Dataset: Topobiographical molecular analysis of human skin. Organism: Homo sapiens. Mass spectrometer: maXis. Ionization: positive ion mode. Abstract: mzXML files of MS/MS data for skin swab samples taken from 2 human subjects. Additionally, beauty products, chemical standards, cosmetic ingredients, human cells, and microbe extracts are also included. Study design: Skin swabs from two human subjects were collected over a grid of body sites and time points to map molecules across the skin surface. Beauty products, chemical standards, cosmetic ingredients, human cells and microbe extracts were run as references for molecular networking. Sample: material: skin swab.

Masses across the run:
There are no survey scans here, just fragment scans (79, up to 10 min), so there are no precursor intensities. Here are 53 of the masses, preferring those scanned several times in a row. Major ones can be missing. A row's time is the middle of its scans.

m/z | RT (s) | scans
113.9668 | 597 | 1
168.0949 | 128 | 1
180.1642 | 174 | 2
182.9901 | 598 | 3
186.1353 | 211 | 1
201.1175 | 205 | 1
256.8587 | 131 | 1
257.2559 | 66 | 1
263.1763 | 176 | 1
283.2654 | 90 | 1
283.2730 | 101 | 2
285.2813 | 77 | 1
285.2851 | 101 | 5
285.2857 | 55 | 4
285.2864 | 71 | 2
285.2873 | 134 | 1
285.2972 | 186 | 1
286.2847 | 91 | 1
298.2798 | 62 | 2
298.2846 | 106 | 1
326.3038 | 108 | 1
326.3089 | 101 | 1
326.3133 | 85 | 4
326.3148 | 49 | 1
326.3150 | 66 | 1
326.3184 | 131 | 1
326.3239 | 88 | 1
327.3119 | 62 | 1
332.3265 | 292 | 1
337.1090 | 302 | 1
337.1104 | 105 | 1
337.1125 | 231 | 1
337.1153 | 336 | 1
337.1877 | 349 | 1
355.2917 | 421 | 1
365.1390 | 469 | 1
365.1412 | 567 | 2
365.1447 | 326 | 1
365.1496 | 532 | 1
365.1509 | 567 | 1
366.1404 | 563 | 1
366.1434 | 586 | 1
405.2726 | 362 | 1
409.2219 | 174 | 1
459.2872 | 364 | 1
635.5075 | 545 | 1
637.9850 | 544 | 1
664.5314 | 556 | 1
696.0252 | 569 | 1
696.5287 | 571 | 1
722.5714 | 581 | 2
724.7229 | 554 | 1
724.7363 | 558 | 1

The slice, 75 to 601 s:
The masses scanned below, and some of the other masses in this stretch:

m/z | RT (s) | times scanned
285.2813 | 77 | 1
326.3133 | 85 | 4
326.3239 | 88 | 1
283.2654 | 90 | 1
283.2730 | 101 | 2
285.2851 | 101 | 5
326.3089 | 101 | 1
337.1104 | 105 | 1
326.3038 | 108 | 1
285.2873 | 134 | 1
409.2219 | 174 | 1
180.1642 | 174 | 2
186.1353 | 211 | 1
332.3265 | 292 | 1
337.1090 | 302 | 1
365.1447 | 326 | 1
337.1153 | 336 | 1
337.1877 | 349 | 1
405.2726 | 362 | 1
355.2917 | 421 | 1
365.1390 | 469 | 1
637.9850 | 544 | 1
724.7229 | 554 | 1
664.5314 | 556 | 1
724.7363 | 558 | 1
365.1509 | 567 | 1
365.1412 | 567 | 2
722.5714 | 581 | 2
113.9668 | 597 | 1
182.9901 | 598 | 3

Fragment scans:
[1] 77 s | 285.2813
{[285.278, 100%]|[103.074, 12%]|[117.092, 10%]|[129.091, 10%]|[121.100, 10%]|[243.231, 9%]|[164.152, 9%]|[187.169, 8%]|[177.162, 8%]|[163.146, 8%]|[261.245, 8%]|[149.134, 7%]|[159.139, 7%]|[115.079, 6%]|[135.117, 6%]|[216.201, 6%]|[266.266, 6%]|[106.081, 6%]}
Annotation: Tentatively Methyl heptadecanoate, CCCCCCCCCCCCCCCCC(=O)OC or a related isomer (C18H36O2, [M+H]+).

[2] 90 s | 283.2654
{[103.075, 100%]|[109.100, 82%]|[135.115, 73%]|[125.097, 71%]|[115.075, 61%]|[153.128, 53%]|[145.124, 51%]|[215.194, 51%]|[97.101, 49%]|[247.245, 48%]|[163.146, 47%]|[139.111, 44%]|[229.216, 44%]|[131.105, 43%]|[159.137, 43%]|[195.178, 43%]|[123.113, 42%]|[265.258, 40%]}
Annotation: Best ion formula, uncertain: C18H35O2+.
Assigned peaks:
- 229.216 C14H29O2+
- 159.137 C9H19O2+
- 153.128 C10H17O+
- 139.111 C9H15O+
- 135.115 C10H15+
- 131.105 C7H15O2+
- 125.097 C8H13O+
- 115.075 C6H11O2+
- 109.100 C8H13+
- 103.075 C5H11O2+
- 97.101 C7H13+

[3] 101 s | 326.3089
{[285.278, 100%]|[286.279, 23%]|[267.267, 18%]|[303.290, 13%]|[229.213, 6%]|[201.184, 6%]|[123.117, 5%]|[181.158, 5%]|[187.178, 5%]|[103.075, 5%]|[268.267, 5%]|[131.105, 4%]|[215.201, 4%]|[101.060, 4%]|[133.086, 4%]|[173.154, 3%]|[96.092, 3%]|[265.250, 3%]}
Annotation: Best ion formula, uncertain: C20H40NO2+.
Assigned peaks:
- 285.278 C18H37O2+
- 267.267 C18H35O+
- 229.213 C14H29O2+
- 201.184 C12H25O2+
- 181.158 C12H21O+
- 131.105 C7H15O2+
- 123.117 C9H15+
- 103.075 C5H11O2+

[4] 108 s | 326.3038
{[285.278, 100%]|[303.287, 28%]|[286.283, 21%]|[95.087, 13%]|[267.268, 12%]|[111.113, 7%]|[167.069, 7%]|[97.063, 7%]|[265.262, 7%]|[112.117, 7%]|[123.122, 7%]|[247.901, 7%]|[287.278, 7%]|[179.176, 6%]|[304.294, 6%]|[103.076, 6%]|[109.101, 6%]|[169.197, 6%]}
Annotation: Best ion formula, uncertain: C20H40NO2+. A better scan would help confirm this.
Structure candidates for C20H36O2 [M+NH4]+, most likely first:
- Sclareol, C=CC(C)(O)CCC1C(C)(O)CCC2C(C)(C)CCCC21C: 0.14
- something else: 0.86
Assigned peaks:
- 285.278 C18H37O2+
- 267.268 C18H35O+
- 109.101 C8H13+
- 103.076 C5H11O2+
- 97.063 C6H9O+
- 95.087 C7H11+

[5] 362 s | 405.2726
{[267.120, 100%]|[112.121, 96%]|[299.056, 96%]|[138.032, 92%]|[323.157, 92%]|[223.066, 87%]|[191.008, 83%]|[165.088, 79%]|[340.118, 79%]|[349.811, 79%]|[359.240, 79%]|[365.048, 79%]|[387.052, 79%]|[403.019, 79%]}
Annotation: Best ion formula, uncertain: C21H38N2NaO4+. This ion alone may not settle the call.

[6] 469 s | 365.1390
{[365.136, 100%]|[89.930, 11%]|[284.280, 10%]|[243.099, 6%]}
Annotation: Best ion formula, uncertain: C20H22NaO5+. This ion alone may not settle the call.

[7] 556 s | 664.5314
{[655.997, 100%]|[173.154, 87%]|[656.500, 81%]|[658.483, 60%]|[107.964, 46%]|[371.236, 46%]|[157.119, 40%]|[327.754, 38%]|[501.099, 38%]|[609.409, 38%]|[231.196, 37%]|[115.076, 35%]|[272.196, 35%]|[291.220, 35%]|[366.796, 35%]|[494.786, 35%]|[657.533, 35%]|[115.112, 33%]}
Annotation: Best ion formula, uncertain: C36H74NO9+. A better scan would help confirm this.

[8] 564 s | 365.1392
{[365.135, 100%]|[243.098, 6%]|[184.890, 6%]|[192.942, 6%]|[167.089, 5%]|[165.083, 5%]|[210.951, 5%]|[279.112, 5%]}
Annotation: Best ion formula, uncertain: C20H22NaO5+. A better scan would help confirm this.

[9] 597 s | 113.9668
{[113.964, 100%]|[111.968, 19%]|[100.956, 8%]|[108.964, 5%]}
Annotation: Likely inorganic or metal-containing ion. A better scan would help confirm this.

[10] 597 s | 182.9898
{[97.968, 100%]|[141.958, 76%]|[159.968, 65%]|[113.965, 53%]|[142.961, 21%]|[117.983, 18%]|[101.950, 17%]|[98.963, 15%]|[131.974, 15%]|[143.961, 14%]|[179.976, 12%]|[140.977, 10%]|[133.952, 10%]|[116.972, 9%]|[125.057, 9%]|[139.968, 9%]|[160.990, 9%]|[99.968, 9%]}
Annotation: Likely inorganic or metal-containing ion.

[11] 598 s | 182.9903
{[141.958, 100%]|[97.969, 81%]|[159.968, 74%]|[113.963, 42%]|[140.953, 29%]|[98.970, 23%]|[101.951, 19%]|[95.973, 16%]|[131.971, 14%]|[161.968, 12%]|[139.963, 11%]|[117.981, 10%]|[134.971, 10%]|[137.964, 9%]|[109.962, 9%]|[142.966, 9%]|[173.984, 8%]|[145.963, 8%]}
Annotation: Likely inorganic or metal-containing ion.

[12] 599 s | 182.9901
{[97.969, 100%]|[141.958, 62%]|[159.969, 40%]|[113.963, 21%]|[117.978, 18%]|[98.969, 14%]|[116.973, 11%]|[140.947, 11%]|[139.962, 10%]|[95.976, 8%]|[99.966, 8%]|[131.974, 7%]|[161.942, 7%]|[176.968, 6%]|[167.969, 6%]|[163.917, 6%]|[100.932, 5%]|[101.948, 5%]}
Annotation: Likely inorganic or metal-containing ion.

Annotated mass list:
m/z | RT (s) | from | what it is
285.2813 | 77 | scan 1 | tentatively Methyl heptadecanoate or an isomer, C18H36O2 [M+H]+, often an added standard
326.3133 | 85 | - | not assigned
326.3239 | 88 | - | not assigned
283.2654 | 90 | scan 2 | tentatively C18H35O2+
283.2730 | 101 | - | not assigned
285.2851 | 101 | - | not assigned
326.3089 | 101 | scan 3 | tentatively C20H40NO2+
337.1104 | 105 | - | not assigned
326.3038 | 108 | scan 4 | tentatively C20H40NO2+
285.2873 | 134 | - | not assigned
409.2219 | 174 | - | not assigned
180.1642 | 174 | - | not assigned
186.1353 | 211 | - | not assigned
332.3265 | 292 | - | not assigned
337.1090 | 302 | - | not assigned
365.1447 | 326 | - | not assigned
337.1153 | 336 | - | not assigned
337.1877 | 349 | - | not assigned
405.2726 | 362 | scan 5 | tentatively C21H38N2NaO4+
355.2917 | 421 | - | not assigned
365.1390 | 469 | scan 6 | tentatively C20H22NaO5+
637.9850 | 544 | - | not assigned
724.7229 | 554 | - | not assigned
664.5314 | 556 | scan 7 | tentatively C36H74NO9+
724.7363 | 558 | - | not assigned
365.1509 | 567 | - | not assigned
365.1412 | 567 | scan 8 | tentatively C20H22NaO5+
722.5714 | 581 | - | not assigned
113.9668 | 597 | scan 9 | probably an inorganic or metal-containing ion
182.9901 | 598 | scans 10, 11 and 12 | probably an inorganic or metal-containing ion